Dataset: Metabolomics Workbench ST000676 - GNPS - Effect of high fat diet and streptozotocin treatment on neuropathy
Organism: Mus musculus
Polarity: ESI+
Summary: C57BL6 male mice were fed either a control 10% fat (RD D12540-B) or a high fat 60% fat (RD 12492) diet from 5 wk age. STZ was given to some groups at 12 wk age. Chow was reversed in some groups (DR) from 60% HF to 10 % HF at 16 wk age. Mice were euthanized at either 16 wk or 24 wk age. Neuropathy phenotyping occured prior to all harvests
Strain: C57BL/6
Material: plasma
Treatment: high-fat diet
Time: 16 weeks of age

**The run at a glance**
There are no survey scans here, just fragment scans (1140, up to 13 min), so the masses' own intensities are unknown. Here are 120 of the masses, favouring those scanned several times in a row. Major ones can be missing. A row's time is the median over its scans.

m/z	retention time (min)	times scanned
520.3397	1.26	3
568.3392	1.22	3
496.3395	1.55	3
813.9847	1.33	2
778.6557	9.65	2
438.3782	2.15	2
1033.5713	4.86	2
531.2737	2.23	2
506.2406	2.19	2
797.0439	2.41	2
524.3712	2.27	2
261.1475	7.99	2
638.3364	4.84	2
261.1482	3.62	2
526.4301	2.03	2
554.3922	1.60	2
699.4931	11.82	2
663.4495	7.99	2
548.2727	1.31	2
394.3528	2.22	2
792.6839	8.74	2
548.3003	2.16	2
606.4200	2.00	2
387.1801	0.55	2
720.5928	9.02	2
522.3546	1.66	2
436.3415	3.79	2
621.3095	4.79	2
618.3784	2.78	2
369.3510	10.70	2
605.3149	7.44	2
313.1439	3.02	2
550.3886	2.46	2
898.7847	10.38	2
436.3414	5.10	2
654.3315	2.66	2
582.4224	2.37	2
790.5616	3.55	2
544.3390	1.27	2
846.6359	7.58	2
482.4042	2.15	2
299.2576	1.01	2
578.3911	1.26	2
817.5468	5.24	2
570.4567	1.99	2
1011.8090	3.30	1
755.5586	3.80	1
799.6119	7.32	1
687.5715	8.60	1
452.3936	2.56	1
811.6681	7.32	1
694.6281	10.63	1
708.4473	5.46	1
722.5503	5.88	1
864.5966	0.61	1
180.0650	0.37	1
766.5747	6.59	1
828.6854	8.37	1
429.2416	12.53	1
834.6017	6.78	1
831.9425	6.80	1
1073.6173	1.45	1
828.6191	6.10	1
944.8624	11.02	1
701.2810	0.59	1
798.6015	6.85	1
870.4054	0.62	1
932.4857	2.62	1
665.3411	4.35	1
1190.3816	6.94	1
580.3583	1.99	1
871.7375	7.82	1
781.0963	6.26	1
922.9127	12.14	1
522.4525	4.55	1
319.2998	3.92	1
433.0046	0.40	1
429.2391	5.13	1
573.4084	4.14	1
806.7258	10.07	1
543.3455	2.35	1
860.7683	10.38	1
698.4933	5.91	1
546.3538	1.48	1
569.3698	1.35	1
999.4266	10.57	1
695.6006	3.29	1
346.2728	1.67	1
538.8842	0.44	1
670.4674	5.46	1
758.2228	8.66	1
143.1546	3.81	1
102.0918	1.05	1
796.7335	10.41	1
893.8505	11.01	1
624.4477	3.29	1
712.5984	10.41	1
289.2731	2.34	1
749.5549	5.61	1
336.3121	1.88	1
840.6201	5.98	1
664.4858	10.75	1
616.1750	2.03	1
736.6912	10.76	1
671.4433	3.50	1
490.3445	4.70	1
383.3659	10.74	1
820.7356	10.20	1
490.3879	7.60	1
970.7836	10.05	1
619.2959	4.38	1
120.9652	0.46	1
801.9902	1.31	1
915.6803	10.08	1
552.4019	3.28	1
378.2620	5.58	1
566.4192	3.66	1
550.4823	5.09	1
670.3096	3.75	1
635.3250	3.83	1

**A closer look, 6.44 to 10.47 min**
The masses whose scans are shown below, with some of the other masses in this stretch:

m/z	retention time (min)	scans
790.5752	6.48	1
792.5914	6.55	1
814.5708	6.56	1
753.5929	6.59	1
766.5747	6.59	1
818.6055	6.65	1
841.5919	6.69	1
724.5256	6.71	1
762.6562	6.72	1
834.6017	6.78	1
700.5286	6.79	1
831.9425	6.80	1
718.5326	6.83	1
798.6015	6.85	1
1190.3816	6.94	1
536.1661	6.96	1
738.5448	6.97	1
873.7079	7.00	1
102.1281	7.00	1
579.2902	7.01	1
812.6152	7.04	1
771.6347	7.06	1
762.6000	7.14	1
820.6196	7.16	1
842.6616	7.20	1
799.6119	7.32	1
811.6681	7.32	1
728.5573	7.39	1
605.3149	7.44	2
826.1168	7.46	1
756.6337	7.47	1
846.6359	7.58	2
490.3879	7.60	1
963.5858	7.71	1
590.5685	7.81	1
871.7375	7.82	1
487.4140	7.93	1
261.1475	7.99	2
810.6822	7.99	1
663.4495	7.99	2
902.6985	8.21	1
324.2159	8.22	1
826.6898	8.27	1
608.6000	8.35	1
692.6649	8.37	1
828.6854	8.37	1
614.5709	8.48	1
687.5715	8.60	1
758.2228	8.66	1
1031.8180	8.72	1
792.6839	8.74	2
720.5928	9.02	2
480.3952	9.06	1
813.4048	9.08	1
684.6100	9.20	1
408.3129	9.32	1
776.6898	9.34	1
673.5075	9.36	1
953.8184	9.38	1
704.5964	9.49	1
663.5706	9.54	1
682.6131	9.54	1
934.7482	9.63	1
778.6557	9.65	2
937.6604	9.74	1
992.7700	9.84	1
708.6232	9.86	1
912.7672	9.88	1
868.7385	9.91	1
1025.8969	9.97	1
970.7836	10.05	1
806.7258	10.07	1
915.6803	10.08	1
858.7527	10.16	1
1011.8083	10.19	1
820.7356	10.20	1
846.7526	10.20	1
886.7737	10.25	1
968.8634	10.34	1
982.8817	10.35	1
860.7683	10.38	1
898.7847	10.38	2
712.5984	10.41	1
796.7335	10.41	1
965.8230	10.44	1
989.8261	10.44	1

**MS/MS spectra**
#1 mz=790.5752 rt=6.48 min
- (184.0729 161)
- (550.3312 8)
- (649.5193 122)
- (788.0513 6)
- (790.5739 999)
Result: Likely the lipid PC O-38:7 (C46H80NO7P, [M+H]+).
Peaks: 790.5739 C46H81NO7P+ (precursor); 550.3312 C30H49NO6P+; 184.0729 C5H15NO4P+

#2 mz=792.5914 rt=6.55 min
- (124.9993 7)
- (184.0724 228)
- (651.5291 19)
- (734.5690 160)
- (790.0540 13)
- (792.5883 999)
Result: ether phosphatidylcholine; PC O-38:6; C46H82NO7P; [M+H]+. Sum composition; the individual chains are not resolved.
Peaks: 792.5883 C46H83NO7P+ (precursor); 184.0724 C5H15NO4P+

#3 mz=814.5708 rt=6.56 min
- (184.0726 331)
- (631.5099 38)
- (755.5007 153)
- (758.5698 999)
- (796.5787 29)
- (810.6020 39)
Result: Comes out with scan 2, and together they fit one molecule, C46H82NO7P, as [M+H]+ there and [M+Na]+ here. The ion is then C46H82NNaO7P+.

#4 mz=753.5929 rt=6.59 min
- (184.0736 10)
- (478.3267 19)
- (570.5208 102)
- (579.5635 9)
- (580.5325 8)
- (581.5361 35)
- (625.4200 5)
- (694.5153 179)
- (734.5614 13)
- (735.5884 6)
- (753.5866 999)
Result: Ion C41H83N2NaO6P+, likely [M+Na]+ of C41H83N2O6P; structure open. Class: Sphingolipids.
Peaks: 753.5866 C41H83N2NaO6P+ (precursor); 694.5153 C38H74NNaO6P+

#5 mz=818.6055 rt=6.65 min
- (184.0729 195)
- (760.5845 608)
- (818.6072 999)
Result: Ion formula probably C48H85NO7P+. This scan alone may not settle the call.

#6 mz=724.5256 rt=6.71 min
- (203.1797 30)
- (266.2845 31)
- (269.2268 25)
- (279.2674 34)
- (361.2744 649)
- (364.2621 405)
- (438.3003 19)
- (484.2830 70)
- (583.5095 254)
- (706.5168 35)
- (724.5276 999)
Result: Tentatively the lipid PE O-36:5 (C41H74NO7P, [M+H]+).
Peaks: 724.5276 C41H75NO7P+ (precursor); 706.5168 C41H73NO6P+; 583.5095 C39H67O3+; 484.2830 C25H43NO6P+; 361.2744 C23H37O3+; 279.2674 C19H35O+; 266.2845 C18H36N+; 203.1797 C15H23+

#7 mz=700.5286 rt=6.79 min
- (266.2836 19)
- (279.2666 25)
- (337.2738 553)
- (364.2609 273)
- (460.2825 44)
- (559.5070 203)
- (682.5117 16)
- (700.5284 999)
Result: Tentatively the lipid PE O-34:3 (C39H74NO7P, [M+H]+).
Peaks: 700.5284 C39H75NO7P+ (precursor); 559.5070 C37H67O3+; 460.2825 C23H43NO6P+; 337.2738 C21H37O3+; 279.2666 C19H35O+

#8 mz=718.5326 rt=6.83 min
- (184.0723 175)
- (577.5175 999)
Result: Ion formula probably C39H77NO8P+. This scan alone may not settle the call.
Peaks: 577.5175 C37H69O4+; 184.0723 C5H15NO4P+

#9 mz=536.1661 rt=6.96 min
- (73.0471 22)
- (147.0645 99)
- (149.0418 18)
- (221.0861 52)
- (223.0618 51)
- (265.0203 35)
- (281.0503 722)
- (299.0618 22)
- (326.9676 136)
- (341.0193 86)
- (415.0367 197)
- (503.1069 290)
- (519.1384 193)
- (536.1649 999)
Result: Likely siloxane background ion.

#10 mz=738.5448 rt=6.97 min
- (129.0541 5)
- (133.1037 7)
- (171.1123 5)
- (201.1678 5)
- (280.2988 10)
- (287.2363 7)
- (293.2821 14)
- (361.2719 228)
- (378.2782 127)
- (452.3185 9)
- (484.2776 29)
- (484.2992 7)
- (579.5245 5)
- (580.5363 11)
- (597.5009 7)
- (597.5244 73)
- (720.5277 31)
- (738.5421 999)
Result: Ion C42H77NO7P+, likely [M+H]+ of C42H76NO7P; structure open. Class: Glycerophospholipids.
Peaks: 738.5421 C42H77NO7P+ (precursor); 720.5277 C42H75NO6P+; 597.5244 C40H69O3+; 361.2719 C23H37O3+; 293.2821 C20H37O+; 280.2988 C19H38N+

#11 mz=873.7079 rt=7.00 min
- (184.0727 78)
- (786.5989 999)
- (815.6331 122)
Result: Ion C49H98N2O8P+, likely [M+NH4]+ of C49H94NO8P; structure open.
Peaks: 786.5989 C44H85NO8P+; 184.0727 C5H15NO4P+

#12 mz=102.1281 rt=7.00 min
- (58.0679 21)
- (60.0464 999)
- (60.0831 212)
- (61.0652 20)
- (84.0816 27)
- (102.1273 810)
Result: Ion formula probably C6H16N+.

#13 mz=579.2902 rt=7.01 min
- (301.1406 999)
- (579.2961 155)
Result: Ion formula probably C32H44NaO8+.
Peaks: 579.2961 C32H44NaO8+ (precursor); 301.1406 C16H22NaO4+

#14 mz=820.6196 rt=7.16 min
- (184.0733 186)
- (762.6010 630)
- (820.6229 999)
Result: Ion formula probably C48H87NO7P+. This scan alone may not settle the call.

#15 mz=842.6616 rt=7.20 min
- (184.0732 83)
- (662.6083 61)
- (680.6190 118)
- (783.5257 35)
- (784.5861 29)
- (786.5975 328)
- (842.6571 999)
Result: Ion C48H93NO8P+, likely [M+H]+ of C48H92NO8P; structure open. Class: Glycerophospholipids.
Peaks: 842.6571 C48H93NO8P+ (precursor); 786.5975 C44H85NO8P+; 784.5861 C44H83NO8P+; 680.6190 C42H82NO5+; 662.6083 C42H80NO4+; 184.0732 C5H15NO4P+

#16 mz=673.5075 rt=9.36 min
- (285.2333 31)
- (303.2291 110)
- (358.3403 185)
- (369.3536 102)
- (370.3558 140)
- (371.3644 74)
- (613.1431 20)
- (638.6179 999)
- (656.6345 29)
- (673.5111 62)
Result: Likely inorganic or metal-containing ion. This scan alone may not settle the call.

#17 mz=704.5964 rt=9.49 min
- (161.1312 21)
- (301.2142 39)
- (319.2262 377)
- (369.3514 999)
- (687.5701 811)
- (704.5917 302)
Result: Likely the lipid CE 20:5;O (C47H74O3, [M+NH4]+).
Peaks: 704.5917 C47H78NO3+ (precursor); 687.5701 C47H75O3+; 369.3514 C27H45+; 319.2262 C20H31O3+

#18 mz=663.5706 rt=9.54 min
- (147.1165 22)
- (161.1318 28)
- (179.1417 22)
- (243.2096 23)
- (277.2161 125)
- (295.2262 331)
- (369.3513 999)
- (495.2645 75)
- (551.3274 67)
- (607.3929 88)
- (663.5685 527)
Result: Ion C45H75O3+, likely [M+H]+ of C45H74O3; structure open.
Peaks: 663.5685 C45H75O3+ (precursor); 369.3513 C27H45+; 295.2262 C18H31O3+; 277.2161 C18H29O2+
Ranked candidates for C45H74O3 [M+H]+: CCCCCc1oc(CCCCCCC(=O)OC2CCC3(C)C(=CCC4C3CCC3(C)C(C(C)CCCC(C)C)CCC43)C2)c(C)c1C 0.14; other 0.86

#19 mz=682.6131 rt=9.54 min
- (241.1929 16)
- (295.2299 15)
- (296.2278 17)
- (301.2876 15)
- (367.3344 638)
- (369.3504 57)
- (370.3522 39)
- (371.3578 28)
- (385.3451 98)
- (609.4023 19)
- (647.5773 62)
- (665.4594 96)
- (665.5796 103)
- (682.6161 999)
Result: Likely the lipid CE 18:2;O (C45H76O3, [M+NH4]+).
Peaks: 682.6161 C45H80NO3+ (precursor); 647.5773 C45H75O2+; 385.3451 C27H45O+; 369.3504 C27H45+; 367.3344 C27H43+

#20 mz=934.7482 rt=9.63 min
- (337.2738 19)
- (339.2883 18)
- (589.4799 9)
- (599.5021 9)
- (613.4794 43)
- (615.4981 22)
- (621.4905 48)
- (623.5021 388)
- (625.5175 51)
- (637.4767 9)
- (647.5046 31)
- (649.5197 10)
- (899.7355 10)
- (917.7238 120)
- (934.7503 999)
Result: Ion C59H100NO7+, likely [M+NH4]+ of C59H96O7; structure open. Class: Glycerolipids.
Peaks: 934.7503 C59H100NO7+ (precursor); 917.7238 C59H97O7+; 647.5046 C43H67O4+; 625.5175 C41H69O4+; 623.5021 C41H67O4+; 621.4905 C41H65O4+; 615.4981 C39H67O5+; 613.4794 C39H65O5+; 339.2883 C21H39O3+; 337.2738 C21H37O3+

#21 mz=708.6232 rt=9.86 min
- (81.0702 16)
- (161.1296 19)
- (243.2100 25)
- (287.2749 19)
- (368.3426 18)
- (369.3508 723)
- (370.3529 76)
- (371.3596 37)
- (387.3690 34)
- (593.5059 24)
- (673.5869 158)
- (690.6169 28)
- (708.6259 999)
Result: Ion C47H82NO3+, likely [M+NH4]+ of C47H78O3; structure open. Class: Steroids and steroid derivatives.
Peaks: 708.6259 C47H82NO3+ (precursor); 673.5869 C47H77O2+; 369.3508 C27H45+

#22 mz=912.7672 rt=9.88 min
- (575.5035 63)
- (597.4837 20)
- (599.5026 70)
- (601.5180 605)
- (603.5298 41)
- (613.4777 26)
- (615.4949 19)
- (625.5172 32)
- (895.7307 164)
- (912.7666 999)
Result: Ion formula probably C57H102NO7+.
Peaks: 912.7666 C57H102NO7+ (precursor); 625.5172 C41H69O4+; 601.5180 C39H69O4+; 599.5026 C39H67O4+; 575.5035 C37H67O4+

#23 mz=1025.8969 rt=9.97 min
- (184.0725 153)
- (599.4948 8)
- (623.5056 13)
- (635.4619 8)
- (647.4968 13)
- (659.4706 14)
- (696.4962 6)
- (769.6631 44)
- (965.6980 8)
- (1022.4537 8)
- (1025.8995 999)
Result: [M]+ of C61H122N2O7P; a weak lead is CCCCCCCCCCCCCC=CC(OC(=O)CCCCCCCCCCCCC)C(COP(=O)(O)OCC[N+](C)(C)C)NC(=O)CCCCCCCCCCCCCCCCCCCCCCC or something close to it. Class: Organonitrogen compounds. This scan alone may not settle the call.
Peaks: 1025.8995 C61H122N2O7P+ (precursor); 647.4968 C36H72O7P+; 184.0725 C5H15NO4P+

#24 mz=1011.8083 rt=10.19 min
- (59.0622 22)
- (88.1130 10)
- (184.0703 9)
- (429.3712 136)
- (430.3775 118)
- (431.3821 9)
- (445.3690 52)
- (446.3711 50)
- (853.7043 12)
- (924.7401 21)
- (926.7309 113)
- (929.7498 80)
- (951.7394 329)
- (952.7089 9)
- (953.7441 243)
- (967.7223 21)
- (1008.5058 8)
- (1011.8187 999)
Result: Ion formula probably C65H107N2O6+. Another ion of the same compound would help confirm this.
Peaks: 1011.8187 C65H107N2O6+ (precursor); 953.7441 C62H99NO6+•; 951.7394 C63H99O6+; 929.7498 C63H97N2O3+; 926.7309 C61H98O6+•; 924.7401 C61H98NO5+; 445.3690 C29H49O3+; 429.3712 C29H49O2+

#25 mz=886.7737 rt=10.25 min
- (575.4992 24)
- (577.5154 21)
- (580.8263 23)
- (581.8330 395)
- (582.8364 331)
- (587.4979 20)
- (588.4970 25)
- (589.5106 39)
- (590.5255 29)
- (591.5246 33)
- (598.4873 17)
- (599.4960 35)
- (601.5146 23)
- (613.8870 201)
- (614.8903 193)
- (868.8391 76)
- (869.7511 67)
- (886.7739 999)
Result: The ion is C56H102NO6+. What was isolated is the M+2 isotope of that ion.

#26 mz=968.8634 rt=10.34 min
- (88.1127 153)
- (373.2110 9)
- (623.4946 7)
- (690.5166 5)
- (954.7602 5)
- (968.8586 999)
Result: Ion formula probably C62H114NO6+. This scan alone may not settle the call.

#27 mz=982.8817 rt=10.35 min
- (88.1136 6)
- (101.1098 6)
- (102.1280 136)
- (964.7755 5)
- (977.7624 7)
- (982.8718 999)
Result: The ion is C63H116NO6+. Class: Glycerolipids. This scan alone may not settle the call.

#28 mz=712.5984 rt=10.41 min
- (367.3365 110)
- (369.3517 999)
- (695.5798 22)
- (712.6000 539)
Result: Tentatively the lipid CE 22:7 (C49H74O2, [M+NH4]+).
Peaks: 712.6000 C49H78NO2+ (precursor); 369.3517 C27H45+; 367.3365 C27H43+

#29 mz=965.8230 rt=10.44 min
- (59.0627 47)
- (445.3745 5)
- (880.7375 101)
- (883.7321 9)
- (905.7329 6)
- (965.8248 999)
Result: Ion formula probably C61H109N2O6+. Another ion of the same compound would help confirm this.
Peaks: 965.8248 C61H109N2O6+ (precursor); 880.7375 C56H98NO6+

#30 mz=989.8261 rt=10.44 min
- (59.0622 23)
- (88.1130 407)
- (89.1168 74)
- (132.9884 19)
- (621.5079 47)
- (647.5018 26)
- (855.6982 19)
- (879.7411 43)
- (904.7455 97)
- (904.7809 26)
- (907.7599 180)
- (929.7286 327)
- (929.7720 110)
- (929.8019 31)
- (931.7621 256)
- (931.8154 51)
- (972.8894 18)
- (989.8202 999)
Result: Ion formula probably C63H109N2O6+. Another ion of the same compound would help confirm this.
Peaks: 989.8202 C63H109N2O6+ (precursor); 931.7621 C60H101NO6+•; 929.8019 C61H105N2O4+; 929.7720 C60H101N2O5+; 907.7599 C61H99N2O3+; 879.7411 C57H99O6+; 621.5079 C38H69O6+; 132.9884 C2HN2O5+; 88.1130 C5H14N+

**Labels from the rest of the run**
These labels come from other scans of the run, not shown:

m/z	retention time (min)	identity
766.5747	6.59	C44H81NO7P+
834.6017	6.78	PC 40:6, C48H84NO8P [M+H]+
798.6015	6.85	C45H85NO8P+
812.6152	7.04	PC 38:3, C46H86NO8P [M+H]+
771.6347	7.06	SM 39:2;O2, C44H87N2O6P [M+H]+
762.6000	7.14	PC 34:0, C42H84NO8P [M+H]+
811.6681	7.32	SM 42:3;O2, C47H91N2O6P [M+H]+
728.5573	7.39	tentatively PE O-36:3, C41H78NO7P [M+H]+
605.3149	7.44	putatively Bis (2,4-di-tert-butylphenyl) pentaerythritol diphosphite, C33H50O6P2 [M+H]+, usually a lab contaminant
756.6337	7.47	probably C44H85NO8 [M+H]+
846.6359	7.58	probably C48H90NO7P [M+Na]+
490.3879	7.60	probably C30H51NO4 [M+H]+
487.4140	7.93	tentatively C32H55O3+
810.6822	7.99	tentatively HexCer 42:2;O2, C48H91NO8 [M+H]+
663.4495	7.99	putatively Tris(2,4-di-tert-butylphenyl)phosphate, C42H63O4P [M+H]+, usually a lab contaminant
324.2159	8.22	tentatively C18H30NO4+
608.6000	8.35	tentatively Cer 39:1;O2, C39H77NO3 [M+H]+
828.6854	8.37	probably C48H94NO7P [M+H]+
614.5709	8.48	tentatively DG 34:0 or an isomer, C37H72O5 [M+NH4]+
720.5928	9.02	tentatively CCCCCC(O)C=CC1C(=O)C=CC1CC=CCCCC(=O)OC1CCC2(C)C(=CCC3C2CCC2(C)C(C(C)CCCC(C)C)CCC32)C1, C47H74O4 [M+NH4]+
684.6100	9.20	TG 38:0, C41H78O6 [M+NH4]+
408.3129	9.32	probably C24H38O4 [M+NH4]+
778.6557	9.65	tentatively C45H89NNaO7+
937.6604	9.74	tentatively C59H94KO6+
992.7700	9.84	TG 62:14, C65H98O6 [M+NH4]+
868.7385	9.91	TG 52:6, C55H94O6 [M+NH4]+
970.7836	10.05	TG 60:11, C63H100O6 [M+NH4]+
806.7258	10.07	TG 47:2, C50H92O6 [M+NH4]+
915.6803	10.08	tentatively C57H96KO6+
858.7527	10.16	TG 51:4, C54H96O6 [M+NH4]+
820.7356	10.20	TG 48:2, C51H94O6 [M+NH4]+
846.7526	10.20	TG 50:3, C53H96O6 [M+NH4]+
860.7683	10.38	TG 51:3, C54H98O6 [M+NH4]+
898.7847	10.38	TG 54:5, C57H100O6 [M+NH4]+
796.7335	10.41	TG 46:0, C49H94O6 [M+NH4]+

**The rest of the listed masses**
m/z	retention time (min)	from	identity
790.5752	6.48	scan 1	likely PC O-38:7, C46H80NO7P [M+H]+
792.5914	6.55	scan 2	PC O-38:6, C46H82NO7P [M+H]+
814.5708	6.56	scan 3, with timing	probably [M+Na]+ of the molecule that gives 792.5914 (PC O-38:6)
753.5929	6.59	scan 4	probably C41H83N2O6P [M+Na]+
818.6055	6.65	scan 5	tentatively C48H85NO7P+
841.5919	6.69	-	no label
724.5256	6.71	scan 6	tentatively PE O-36:5, C41H74NO7P [M+H]+
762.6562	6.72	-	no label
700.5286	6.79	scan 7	tentatively PE O-34:3, C39H74NO7P [M+H]+
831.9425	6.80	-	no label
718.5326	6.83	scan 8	tentatively C39H77NO8P+
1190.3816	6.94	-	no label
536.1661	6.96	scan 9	probably a siloxane background ion
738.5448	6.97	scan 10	probably C42H76NO7P [M+H]+
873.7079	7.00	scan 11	probably C49H94NO8P [M+NH4]+
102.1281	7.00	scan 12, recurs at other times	tentatively C6H16N+ (perhaps background, or a peak's tail)
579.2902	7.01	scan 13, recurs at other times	tentatively C32H44NaO8+ (perhaps background, or a peak's tail)
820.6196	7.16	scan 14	tentatively C48H87NO7P+
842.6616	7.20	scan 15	probably C48H92NO8P [M+H]+
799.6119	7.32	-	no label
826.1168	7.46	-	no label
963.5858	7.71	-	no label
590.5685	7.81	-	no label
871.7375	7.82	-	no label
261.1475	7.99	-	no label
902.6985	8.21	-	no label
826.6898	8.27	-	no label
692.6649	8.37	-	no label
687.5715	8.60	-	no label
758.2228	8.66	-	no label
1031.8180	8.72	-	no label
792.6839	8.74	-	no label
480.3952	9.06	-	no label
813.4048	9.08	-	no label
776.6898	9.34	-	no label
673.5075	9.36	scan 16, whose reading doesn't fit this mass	no label
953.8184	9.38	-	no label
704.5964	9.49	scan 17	likely CE 20:5;O, C47H74O3 [M+NH4]+
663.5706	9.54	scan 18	probably C45H74O3 [M+H]+
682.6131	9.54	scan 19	likely CE 18:2;O, C45H76O3 [M+NH4]+
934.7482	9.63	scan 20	probably C59H96O7 [M+NH4]+
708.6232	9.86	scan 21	probably C47H78O3 [M+NH4]+
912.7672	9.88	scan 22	tentatively C57H102NO7+
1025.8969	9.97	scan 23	tentatively CCCCCCCCCCCCCC=CC(OC(=O)CCCCCCCCCCCCC)C(COP(=O)(O)OCC[N+](C)(C)C)NC(=O)CCCCCCCCCCCCCCCCCCCCCCC or an isomer, C61H122N2O7P [M]+
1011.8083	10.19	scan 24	tentatively C65H107N2O6+
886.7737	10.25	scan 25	perhaps an isotope peak of C56H102NO6+
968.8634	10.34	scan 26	tentatively C62H114NO6+
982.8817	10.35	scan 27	probably C63H116NO6+
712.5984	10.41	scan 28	tentatively CE 22:7, C49H74O2 [M+NH4]+
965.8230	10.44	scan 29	tentatively C61H109N2O6+
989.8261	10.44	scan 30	tentatively C63H109N2O6+

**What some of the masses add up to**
- At 6.55 min, 2 masses probably come from one molecule, PC O-38:6 (C46H82NO7P): 792.5914 [M+H]+ and 814.5708 [M+Na]+.